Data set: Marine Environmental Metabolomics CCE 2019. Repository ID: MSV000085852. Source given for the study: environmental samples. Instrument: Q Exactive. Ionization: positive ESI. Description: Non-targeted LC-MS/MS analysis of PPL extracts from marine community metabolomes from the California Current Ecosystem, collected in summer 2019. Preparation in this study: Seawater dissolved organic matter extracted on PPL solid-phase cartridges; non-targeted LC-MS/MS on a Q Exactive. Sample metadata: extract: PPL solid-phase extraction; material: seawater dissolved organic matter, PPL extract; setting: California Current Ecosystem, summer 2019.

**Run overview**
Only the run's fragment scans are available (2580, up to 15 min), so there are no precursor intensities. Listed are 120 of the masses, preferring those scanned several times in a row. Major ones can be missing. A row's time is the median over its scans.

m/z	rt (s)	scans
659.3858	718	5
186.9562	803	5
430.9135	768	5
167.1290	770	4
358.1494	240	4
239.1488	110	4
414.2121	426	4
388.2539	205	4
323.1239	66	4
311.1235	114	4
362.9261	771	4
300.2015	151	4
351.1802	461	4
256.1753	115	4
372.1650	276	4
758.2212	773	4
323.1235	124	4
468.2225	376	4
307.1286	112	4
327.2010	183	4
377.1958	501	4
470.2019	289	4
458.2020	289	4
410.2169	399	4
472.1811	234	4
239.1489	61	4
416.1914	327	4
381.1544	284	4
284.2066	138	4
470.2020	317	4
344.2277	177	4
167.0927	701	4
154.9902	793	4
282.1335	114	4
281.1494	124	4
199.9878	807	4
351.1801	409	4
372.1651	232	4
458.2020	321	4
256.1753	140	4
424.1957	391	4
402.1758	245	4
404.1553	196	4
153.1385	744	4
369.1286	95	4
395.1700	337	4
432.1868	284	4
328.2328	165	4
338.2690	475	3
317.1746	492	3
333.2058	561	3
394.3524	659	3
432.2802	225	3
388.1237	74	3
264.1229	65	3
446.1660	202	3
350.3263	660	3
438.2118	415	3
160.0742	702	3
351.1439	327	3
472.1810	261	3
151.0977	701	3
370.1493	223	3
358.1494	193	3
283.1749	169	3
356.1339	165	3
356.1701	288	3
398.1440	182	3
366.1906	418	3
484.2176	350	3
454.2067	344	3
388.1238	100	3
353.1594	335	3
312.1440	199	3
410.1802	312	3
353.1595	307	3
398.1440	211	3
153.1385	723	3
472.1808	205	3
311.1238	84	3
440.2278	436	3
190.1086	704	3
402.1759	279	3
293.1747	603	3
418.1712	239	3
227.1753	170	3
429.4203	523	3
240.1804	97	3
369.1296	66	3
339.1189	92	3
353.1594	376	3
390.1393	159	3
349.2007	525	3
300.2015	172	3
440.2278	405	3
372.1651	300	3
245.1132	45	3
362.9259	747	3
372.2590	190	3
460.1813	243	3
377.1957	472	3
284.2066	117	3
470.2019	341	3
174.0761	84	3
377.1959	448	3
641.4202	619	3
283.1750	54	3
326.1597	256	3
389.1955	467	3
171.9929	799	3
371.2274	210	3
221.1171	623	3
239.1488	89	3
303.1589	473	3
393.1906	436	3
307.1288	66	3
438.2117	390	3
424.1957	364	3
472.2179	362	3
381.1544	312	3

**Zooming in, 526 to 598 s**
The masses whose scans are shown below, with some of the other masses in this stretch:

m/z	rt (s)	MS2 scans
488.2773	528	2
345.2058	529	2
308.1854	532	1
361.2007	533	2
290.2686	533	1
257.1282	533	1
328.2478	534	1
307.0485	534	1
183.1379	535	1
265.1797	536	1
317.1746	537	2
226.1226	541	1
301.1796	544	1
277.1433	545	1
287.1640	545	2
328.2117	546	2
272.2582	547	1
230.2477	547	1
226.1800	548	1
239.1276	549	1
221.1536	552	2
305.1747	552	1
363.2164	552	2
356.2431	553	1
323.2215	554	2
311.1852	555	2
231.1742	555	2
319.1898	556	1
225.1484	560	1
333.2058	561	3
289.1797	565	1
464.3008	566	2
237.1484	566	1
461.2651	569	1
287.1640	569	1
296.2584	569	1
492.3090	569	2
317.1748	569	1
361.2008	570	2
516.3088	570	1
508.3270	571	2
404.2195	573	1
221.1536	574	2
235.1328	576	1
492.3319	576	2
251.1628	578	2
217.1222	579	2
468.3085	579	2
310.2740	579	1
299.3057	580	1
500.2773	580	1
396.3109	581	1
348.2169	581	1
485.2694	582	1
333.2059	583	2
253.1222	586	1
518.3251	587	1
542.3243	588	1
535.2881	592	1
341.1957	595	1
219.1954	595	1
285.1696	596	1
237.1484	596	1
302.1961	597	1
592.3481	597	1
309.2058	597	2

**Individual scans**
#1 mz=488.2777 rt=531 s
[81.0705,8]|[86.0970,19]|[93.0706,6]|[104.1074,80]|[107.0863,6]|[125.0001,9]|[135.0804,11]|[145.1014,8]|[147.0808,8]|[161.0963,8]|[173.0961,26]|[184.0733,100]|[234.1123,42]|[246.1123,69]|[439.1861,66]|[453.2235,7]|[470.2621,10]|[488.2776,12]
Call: lysophosphatidylcholine; LPC 16:4; C24H42NO7P; [M+H]+.
Assigned peaks:
81.0705 C6H9+
86.0970 C5H12N+
93.0706 C7H9+
104.1074 C5H14NO+
107.0863 C8H11+
125.0001 C2H6O4P+
135.0804 C9H11O+
145.1014 C11H13+
147.0808 C10H11O+
161.0963 C11H13O+
173.0961 C12H13O+
184.0733 C5H15NO4P+
234.1123 C13H16NO3+
246.1123 C14H16NO3+
488.2776 C24H43NO7P+ (precursor)

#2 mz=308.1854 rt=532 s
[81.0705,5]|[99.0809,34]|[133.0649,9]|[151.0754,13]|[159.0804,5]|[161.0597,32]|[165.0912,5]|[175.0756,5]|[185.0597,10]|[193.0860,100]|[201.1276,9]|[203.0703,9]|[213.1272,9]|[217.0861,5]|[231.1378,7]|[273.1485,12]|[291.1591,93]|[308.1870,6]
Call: Composition C17H26NO4+; not identified further.
Assigned peaks:
81.0705 C6H9+
99.0809 C6H11O+
133.0649 C9H9O+
151.0754 C9H11O2+
159.0804 C11H11O+
161.0597 C10H9O2+
165.0912 C10H13O2+
175.0756 C11H11O2+
193.0860 C11H13O3+
201.1276 C14H17O+
213.1272 C15H17O+
231.1378 C15H19O2+ (C2H7NO2 lost)
273.1485 C17H21O3+ (H2O + NH3 lost)
291.1591 C17H23O4+ (NH3 lost)
308.1870 C17H26NO4+ (precursor)

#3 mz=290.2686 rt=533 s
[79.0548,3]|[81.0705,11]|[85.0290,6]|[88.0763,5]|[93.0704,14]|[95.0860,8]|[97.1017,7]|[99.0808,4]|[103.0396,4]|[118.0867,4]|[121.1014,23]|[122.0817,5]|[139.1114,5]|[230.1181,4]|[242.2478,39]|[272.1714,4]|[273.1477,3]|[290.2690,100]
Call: Composition C16H36NO3+; not identified further.
Assigned peaks:
79.0548 C6H7+
81.0705 C6H9+
85.0290 C4H5O2+
88.0763 C4H10NO+
93.0704 C7H9+
95.0860 C7H11+
97.1017 C7H13+
99.0808 C6H11O+
103.0396 C4H7O3+
118.0867 C5H12NO2+
121.1014 C9H13+
122.0817 C4H12NO3+
139.1114 C9H15O+
242.2478 C15H32NO+ (CH4O2 lost)
290.2690 C16H36NO3+ (precursor)

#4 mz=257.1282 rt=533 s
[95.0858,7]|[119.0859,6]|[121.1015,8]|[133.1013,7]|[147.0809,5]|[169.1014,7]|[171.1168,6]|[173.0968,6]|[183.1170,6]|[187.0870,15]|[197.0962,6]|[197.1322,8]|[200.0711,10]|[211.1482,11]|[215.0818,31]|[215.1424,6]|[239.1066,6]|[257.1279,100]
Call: Composition C15H17N2O2+; not identified further.
Assigned peaks:
95.0858 C7H11+
119.0859 C9H11+
121.1015 C9H13+
133.1013 C10H13+
147.0809 C10H11O+
169.1014 C13H13+ (C2H4N2O2 lost)
171.1168 C13H15+ (C2H2N2O2 lost)
173.0968 C12H13O+ (C3H4N2O lost)
183.1170 C14H15+ (CH2N2O2 lost)
187.0870 C11H11N2O+ (C4H6O lost)
197.0962 C14H13O+ (CH4N2O lost)
200.0711 C12H10NO2+ (C3H7N lost)
215.0818 C12H11N2O2+ (C3H6 lost)
257.1279 C15H17N2O2+ (precursor)

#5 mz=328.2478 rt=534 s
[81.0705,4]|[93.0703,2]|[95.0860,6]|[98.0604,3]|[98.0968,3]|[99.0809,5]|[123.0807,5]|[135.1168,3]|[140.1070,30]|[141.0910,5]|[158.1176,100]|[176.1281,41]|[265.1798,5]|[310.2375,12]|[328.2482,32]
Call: Level 3: C18H33NO4 | [M+H]+ | CC(C)CC1NC(=O)CCCCCCCC(C)OC(=O)CC1O or isomer.
Assigned peaks:
123.0807 C8H11O+
135.1168 C10H15+
140.1070 C8H14NO+
158.1176 C8H16NO2+
176.1281 C8H18NO3+
328.2482 C18H34NO4+ (precursor)

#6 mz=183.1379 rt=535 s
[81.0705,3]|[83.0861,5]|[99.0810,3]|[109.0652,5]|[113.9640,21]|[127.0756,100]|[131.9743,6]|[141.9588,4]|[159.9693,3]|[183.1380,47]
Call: C11H19O2+; most likely C11H18O2 as [M+H]+. No structure assigned.
Assigned peaks:
83.0861 C6H11+
109.0652 C7H9O+ (C4H10O lost)
127.0756 C7H11O2+ (C4H8 lost)
183.1380 C11H19O2+ (precursor)

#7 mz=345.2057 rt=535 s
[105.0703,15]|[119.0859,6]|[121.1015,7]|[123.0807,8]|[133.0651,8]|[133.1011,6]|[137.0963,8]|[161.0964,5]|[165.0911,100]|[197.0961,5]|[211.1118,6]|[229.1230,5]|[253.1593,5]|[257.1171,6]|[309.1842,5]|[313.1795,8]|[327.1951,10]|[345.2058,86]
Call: Composition C21H29O4+; not identified further.
Assigned peaks:
105.0703 C8H9+
119.0859 C9H11+
121.1015 C9H13+
123.0807 C8H11O+
133.0651 C9H9O+
133.1011 C10H13+
137.0963 C9H13O+
161.0964 C11H13O+
165.0911 C10H13O2+
197.0961 C14H13O+
211.1118 C15H15O+
229.1230 C15H17O2+
253.1593 C18H21O+ (C3H8O3 lost)
257.1171 C16H17O3+ (C5H12O lost)
345.2058 C21H29O4+ (precursor)

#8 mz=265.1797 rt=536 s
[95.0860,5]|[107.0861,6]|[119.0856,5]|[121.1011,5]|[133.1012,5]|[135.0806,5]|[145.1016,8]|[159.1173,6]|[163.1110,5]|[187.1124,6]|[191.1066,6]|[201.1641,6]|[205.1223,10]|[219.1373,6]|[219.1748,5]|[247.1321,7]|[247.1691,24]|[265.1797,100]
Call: Composition C16H25O3+; not identified further.
Assigned peaks:
95.0860 C7H11+
107.0861 C8H11+
119.0856 C9H11+
121.1011 C9H13+
133.1012 C10H13+
135.0806 C9H11O+
145.1016 C11H13+
159.1173 C12H15+
187.1124 C13H15O+
191.1066 C12H15O2+ (C4H10O lost)
201.1641 C15H21+ (CH2O2 + H2O lost)
205.1223 C13H17O2+ (C3H8O lost)
219.1748 C15H23O+ (CH2O2 lost)
247.1691 C16H23O2+ (H2O lost)
265.1797 C16H25O3+ (precursor)

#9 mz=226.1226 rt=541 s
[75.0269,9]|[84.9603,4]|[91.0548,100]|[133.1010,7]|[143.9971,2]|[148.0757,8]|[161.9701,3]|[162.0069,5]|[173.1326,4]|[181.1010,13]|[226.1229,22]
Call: Composition C15H16NO+; not identified further.
Assigned peaks:
91.0548 C7H7+
133.1010 C10H13+ (C5H3NO lost)
148.0757 C9H10NO+ (C6H6 lost)
181.1010 C14H13+ (CH3NO lost)
226.1229 C15H16NO+ (precursor)

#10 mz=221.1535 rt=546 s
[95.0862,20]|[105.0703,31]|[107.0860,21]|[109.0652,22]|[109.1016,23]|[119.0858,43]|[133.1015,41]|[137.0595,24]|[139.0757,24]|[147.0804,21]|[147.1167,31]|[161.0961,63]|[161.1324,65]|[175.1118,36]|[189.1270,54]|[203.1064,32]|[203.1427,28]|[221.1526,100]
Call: Precursor loses H2O to 203.1427, CH4O to 189.1270, C2H6O to 175.1118, C2H4O2 to 161.1324. Low-mass fragments fit 161.0961 C11H13O+, 133.1015 C10H13+, 119.0858 C9H11+, 109.1016 C8H13+, 109.0652 C7H9O+, 107.0860 C8H11+, 105.0703 C8H9+, 95.0862 C7H11+.

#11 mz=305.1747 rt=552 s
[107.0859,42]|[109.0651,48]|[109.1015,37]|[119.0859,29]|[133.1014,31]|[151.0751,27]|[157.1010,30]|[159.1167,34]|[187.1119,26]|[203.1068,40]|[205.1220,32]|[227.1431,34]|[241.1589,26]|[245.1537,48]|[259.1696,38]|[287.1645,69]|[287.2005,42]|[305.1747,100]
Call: Composition C18H25O4+; not identified further.
Assigned peaks:
107.0859 C8H11+
109.0651 C7H9O+
109.1015 C8H13+
119.0859 C9H11+
133.1014 C10H13+
151.0751 C9H11O2+
157.1010 C12H13+
159.1167 C12H15+
187.1119 C13H15O+
203.1068 C13H15O2+
205.1220 C13H17O2+
227.1431 C16H19O+ (C2H6O3 lost)
241.1589 C17H21O+ (CH2O2 + H2O lost)
245.1537 C16H21O2+ (C2H4O2 lost)
259.1696 C17H23O2+ (CH2O2 lost)
287.1645 C18H23O3+ (H2O lost)
305.1747 C18H25O4+ (precursor)

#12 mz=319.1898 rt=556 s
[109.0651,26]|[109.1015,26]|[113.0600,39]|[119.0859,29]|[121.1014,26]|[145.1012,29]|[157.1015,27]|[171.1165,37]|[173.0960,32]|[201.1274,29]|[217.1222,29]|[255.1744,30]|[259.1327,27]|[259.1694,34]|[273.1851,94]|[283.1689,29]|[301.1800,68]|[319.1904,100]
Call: Composition C19H27O4+; not identified further.
Assigned peaks:
109.0651 C7H9O+
109.1015 C8H13+
113.0600 C6H9O2+
119.0859 C9H11+
121.1014 C9H13+
145.1012 C11H13+
157.1015 C12H13+
171.1165 C13H15+
173.0960 C12H13O+
201.1274 C14H17O+
217.1222 C14H17O2+
255.1744 C18H23O+ (CH2O2 + H2O lost)
259.1327 C16H19O3+ (C3H8O lost)
259.1694 C17H23O2+ (C2H4O2 lost)
273.1851 C18H25O2+ (CH2O2 lost)
301.1800 C19H25O3+ (H2O lost)
319.1904 C19H27O4+ (precursor)

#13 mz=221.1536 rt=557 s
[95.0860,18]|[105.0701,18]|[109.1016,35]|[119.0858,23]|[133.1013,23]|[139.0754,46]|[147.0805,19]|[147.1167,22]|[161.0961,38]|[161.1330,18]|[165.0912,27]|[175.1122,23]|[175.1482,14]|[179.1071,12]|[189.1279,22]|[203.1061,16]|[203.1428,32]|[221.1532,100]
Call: Composition C14H21O2+; not identified further.
Assigned peaks:
95.0860 C7H11+
105.0701 C8H9+
109.1016 C8H13+
119.0858 C9H11+
133.1013 C10H13+ (C4H8O2 lost)
139.0754 C8H11O2+ (C6H10 lost)
147.0805 C10H11O+ (C4H10O lost)
147.1167 C11H15+ (C3H6O2 lost)
161.0961 C11H13O+ (C3H8O lost)
161.1330 C12H17+ (C2H4O2 lost)
165.0912 C10H13O2+ (C4H8 lost)
175.1122 C12H15O+ (C2H6O lost)
175.1482 C13H19+ (CH2O2 lost)
179.1071 C11H15O2+ (C3H6 lost)
189.1279 C13H17O+ (CH4O lost)
203.1428 C14H19O+ (H2O lost)
221.1532 C14H21O2+ (precursor)

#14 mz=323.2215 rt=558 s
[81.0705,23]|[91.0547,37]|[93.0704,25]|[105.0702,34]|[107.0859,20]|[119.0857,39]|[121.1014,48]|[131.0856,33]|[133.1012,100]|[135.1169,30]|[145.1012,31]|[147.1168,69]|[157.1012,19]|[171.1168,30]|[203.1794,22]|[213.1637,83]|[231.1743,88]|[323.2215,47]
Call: Composition C19H31O4+; not identified further.
Assigned peaks:
81.0705 C6H9+
91.0547 C7H7+
93.0704 C7H9+
105.0702 C8H9+
107.0859 C8H11+
119.0857 C9H11+
121.1014 C9H13+
131.0856 C10H11+
133.1012 C10H13+
135.1169 C10H15+
145.1012 C11H13+
147.1168 C11H15+
157.1012 C12H13+
171.1168 C13H15+
203.1794 C15H23+
213.1637 C16H21+
231.1743 C16H23O+ (C3H8O3 lost)
323.2215 C19H31O4+ (precursor)

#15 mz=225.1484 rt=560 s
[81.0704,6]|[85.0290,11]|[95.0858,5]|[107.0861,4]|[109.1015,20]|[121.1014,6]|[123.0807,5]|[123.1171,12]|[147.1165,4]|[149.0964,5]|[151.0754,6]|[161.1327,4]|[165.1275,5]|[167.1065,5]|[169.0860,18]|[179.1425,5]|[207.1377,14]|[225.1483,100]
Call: Composition C13H21O3+; not identified further.
Assigned peaks:
81.0704 C6H9+
85.0290 C4H5O2+
95.0858 C7H11+
107.0861 C8H11+
109.1015 C8H13+
121.1014 C9H13+
123.0807 C8H11O+
123.1171 C9H15+
147.1165 C11H15+ (C2H6O3 lost)
149.0964 C10H13O+ (C3H8O2 lost)
151.0754 C9H11O2+ (C4H10O lost)
161.1327 C12H17+ (CH2O2 + H2O lost)
165.1275 C11H17O+ (C2H4O2 lost)
167.1065 C10H15O2+ (C3H6O lost)
169.0860 C9H13O3+ (C4H8 lost)
207.1377 C13H19O2+ (H2O lost)
225.1483 C13H21O3+ (precursor)

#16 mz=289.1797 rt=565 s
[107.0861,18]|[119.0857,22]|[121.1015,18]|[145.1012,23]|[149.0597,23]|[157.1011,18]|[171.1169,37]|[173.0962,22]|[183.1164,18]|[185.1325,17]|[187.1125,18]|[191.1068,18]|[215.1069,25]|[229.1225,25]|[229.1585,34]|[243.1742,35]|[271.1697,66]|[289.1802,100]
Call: Composition C18H25O3+; not identified further.
Assigned peaks:
107.0861 C8H11+
119.0857 C9H11+
121.1015 C9H13+
145.1012 C11H13+
149.0597 C9H9O2+
157.1011 C12H13+
171.1169 C13H15+
173.0962 C12H13O+
183.1164 C14H15+
185.1325 C14H17+
187.1125 C13H15O+
191.1068 C12H15O2+ (C6H10O lost)
215.1069 C14H15O2+ (C4H10O lost)
229.1225 C15H17O2+ (C3H8O lost)
229.1585 C16H21O+ (C2H4O2 lost)
243.1742 C17H23O+ (CH2O2 lost)
271.1697 C18H23O2+ (H2O lost)
289.1802 C18H25O3+ (precursor)

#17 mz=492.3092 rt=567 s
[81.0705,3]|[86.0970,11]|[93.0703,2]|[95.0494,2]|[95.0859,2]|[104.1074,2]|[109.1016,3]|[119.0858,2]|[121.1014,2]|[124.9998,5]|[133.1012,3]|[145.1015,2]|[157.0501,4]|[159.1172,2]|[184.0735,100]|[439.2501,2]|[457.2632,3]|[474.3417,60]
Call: LPC 16:2, C24H46NO7P, [M+H]+; lysophosphatidylcholine by its class-specific fragments.
Assigned peaks:
86.0970 C5H12N+
124.9998 C2H6O4P+
184.0735 C5H15NO4P+

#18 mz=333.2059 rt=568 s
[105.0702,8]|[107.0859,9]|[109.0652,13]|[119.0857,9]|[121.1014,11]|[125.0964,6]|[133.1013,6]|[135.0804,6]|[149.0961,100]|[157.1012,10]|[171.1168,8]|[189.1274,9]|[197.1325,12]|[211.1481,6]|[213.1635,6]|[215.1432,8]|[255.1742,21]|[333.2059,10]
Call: Composition C20H29O4+; not identified further.
Assigned peaks:
105.0702 C8H9+
107.0859 C8H11+
109.0652 C7H9O+
119.0857 C9H11+
121.1014 C9H13+
125.0964 C8H13O+
133.1013 C10H13+
135.0804 C9H11O+
149.0961 C10H13O+
157.1012 C12H13+
171.1168 C13H15+
189.1274 C13H17O+
197.1325 C15H17+
211.1481 C16H19+
213.1635 C16H21+
215.1432 C15H19O+
255.1742 C18H23O+ (C2H6O3 lost)
333.2059 C20H29O4+ (precursor)

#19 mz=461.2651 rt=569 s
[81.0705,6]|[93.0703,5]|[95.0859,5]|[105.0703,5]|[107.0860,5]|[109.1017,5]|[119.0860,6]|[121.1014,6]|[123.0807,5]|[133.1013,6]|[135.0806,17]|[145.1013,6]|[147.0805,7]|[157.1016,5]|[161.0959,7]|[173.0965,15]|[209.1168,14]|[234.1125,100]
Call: C25H37N2O6+; most likely C25H33NO6 as [M+NH4]+. No structure assigned.
Assigned peaks:
81.0705 C6H9+
93.0703 C7H9+
95.0859 C7H11+
105.0703 C8H9+
107.0860 C8H11+
109.1017 C8H13+
119.0860 C9H11+
121.1014 C9H13+
123.0807 C8H11O+
133.1013 C10H13+
135.0806 C9H11O+
145.1013 C11H13+
147.0805 C10H11O+
157.1016 C12H13+
161.0959 C11H13O+
173.0965 C12H13O+
234.1125 C13H16NO3+
Chance of each structure for C25H33NO6 [M+NH4]+:
CC(C)OCC(O)COc1ccc(C(C)(C)c2ccc(OCC3CNC(=O)O3)cc2)cc1 (in silico) 20%
not listed 80%

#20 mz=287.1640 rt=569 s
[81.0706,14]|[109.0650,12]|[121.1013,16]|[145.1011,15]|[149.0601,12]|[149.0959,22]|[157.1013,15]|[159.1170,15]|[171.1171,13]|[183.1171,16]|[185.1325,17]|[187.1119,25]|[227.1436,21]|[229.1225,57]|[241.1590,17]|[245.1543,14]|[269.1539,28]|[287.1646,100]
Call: Composition C18H23O3+; not identified further.
Assigned peaks:
81.0706 C6H9+
109.0650 C7H9O+
121.1013 C9H13+
145.1011 C11H13+
149.0601 C9H9O2+
149.0959 C10H13O+
157.1013 C12H13+
159.1170 C12H15+
171.1171 C13H15+
183.1171 C14H15+
185.1325 C14H17+
187.1119 C13H15O+
227.1436 C16H19O+ (C2H4O2 lost)
229.1225 C15H17O2+ (C3H6O lost)
241.1590 C17H21O+ (CH2O2 lost)
245.1543 C16H21O2+ (C2H2O lost)
269.1539 C18H21O2+ (H2O lost)
287.1646 C18H23O3+ (precursor)

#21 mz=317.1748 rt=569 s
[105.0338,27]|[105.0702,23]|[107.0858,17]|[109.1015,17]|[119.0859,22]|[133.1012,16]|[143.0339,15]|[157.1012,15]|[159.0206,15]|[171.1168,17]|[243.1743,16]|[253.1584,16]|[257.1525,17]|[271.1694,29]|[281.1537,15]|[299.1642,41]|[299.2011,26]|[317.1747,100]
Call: Composition C19H25O4+; not identified further.
Assigned peaks:
105.0338 C7H5O+
105.0702 C8H9+
107.0858 C8H11+
109.1015 C8H13+
119.0859 C9H11+
133.1012 C10H13+
143.0339 C6H7O4+
157.1012 C12H13+
171.1168 C13H15+
243.1743 C17H23O+ (C2H2O3 lost)
271.1694 C18H23O2+ (CH2O2 lost)
281.1537 C19H21O2+ (2 H2O lost)
299.1642 C19H23O3+ (H2O lost)
317.1747 C19H25O4+ (precursor)

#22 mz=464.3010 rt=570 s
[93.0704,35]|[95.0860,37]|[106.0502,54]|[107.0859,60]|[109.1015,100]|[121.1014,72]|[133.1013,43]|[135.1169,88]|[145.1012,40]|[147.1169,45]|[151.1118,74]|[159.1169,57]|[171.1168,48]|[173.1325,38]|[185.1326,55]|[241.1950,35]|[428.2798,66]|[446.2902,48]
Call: Composition C26H42NO6+; not identified further.
Assigned peaks:
93.0704 C7H9+
95.0860 C7H11+
106.0502 C3H8NO3+
107.0859 C8H11+
109.1015 C8H13+
121.1014 C9H13+
133.1013 C10H13+
135.1169 C10H15+
145.1012 C11H13+
147.1169 C11H15+
151.1118 C10H15O+
159.1169 C12H15+
171.1168 C13H15+
173.1325 C13H17+
185.1326 C14H17+
241.1950 C18H25+
428.2798 C26H38NO4+ (2 H2O lost)
446.2902 C26H40NO5+ (H2O lost)

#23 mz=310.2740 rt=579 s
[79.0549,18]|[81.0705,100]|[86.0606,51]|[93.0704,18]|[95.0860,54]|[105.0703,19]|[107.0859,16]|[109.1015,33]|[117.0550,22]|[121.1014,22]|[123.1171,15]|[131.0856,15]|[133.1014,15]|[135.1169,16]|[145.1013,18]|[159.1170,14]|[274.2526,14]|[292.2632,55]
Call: Composition C19H36NO2+; not identified further.
Assigned peaks:
79.0549 C6H7+
81.0705 C6H9+
86.0606 C4H8NO+
93.0704 C7H9+
95.0860 C7H11+
105.0703 C8H9+
107.0859 C8H11+
109.1015 C8H13+
121.1014 C9H13+
123.1171 C9H15+
131.0856 C10H11+
133.1014 C10H13+
135.1169 C10H15+
145.1013 C11H13+
159.1170 C12H15+

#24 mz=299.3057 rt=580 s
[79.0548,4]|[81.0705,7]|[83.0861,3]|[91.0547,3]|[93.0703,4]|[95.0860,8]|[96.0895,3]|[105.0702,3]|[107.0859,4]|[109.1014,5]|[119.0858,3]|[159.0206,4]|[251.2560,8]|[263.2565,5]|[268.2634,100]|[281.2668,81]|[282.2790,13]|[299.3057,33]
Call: C18H39N2O+; most likely C18H38N2O as [M+H]+. No structure assigned.
Assigned peaks:
79.0548 C6H7+
81.0705 C6H9+
95.0860 C7H11+
109.1014 C8H13+
268.2634 C17H34NO+ (CH5N lost)
299.3057 C18H39N2O+ (precursor)

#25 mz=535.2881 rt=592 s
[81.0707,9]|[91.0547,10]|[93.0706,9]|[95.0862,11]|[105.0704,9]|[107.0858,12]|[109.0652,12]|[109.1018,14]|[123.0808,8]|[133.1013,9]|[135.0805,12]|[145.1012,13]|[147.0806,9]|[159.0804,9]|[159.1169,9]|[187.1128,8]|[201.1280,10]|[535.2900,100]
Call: C27H44NaO9+; most likely C27H44O9 as [M+Na]+. No structure assigned. Another ion of the same compound would help confirm this.
Assigned peaks:
81.0707 C6H9+
91.0547 C7H7+
93.0706 C7H9+
95.0862 C7H11+
105.0704 C8H9+
107.0858 C8H11+
109.0652 C7H9O+
109.1018 C8H13+
123.0808 C8H11O+
133.1013 C10H13+
135.0805 C9H11O+
145.1012 C11H13+
147.0806 C10H11O+
159.0804 C11H11O+
159.1169 C12H15+
187.1128 C13H15O+
201.1280 C14H17O+
535.2900 C27H44NaO9+ (precursor)

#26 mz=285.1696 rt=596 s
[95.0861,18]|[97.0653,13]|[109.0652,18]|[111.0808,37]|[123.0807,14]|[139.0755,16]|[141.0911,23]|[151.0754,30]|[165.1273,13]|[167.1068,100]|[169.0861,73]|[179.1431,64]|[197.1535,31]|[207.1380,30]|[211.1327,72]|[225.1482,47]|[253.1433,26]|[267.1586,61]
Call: C15H25O5+; most likely C15H24O5 as [M+H]+. No structure assigned.
Assigned peaks:
95.0861 C7H11+
97.0653 C6H9O+
109.0652 C7H9O+
111.0808 C7H11O+
123.0807 C8H11O+
139.0755 C8H11O2+
141.0911 C8H13O2+
151.0754 C9H11O2+
165.1273 C11H17O+
167.1068 C10H15O2+
169.0861 C9H13O3+
179.1431 C12H19O+
197.1535 C12H21O2+ (C3H4O3 lost)
207.1380 C13H19O2+ (C2H6O3 lost)
211.1327 C12H19O3+ (C3H6O2 lost)
253.1433 C14H21O4+ (CH4O lost)

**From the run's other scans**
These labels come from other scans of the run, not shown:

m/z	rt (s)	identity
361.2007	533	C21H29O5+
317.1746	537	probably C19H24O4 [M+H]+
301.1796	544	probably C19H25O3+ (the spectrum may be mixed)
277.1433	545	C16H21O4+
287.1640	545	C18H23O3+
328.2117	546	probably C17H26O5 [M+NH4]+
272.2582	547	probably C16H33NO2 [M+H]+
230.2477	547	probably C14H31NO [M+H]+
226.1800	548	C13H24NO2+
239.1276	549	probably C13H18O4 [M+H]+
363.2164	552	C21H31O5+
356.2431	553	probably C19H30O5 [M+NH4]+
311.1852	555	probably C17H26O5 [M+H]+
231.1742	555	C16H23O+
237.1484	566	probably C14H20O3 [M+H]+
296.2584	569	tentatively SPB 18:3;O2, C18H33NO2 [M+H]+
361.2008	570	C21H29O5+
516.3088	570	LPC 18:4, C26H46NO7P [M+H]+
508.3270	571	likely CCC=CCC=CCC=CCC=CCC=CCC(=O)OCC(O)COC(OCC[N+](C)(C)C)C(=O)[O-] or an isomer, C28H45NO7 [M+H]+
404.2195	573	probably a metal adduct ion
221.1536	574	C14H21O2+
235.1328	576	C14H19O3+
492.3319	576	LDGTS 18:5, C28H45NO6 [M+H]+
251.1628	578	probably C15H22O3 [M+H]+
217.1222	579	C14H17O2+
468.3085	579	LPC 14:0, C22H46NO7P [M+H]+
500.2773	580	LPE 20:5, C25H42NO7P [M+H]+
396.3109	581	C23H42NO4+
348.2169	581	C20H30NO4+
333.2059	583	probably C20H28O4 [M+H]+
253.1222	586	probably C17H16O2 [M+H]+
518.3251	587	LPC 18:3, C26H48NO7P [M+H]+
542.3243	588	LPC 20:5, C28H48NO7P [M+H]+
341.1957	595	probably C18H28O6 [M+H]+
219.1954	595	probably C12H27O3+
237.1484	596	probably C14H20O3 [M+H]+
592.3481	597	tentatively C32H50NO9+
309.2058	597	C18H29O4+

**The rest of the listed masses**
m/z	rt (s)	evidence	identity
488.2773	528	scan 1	LPC 16:4, C24H42NO7P [M+H]+
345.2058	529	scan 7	C21H29O4+
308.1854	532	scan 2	C17H26NO4+
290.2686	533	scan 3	C16H36NO3+
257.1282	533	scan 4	C15H17N2O2+
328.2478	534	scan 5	tentatively CC(C)CC1NC(=O)CCCCCCCC(C)OC(=O)CC1O or an isomer, C18H33NO4 [M+H]+
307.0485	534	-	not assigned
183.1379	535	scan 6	probably C11H18O2 [M+H]+
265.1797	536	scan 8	C16H25O3+
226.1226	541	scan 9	C15H16NO+
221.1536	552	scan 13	C14H21O2+
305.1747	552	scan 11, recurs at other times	C18H25O4+ (perhaps background, or a peak's tail)
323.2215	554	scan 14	C19H31O4+
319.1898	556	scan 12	C19H27O4+
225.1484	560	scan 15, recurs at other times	C13H21O3+ (perhaps background, or a peak's tail)
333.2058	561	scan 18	C20H29O4+
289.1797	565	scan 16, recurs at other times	C18H25O3+ (perhaps background, or a peak's tail)
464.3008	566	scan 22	C26H42NO6+
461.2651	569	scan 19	probably C25H33NO6 [M+NH4]+
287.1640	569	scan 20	C18H23O3+
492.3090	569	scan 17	LPC 16:2, C24H46NO7P [M+H]+
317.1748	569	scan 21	C19H25O4+
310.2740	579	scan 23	C19H36NO2+
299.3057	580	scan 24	probably C18H38N2O [M+H]+
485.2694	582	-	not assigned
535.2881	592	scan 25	probably C27H44O9 [M+Na]+
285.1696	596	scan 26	probably C15H24O5 [M+H]+
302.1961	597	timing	probably [M+NH4]+ of the molecule that gives 285.1696 (C15H24O5)

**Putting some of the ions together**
- At 596 s, 2 masses probably come from one molecule, C15H24O5: 285.1696 [M+H]+ and 302.1961 [M+NH4]+.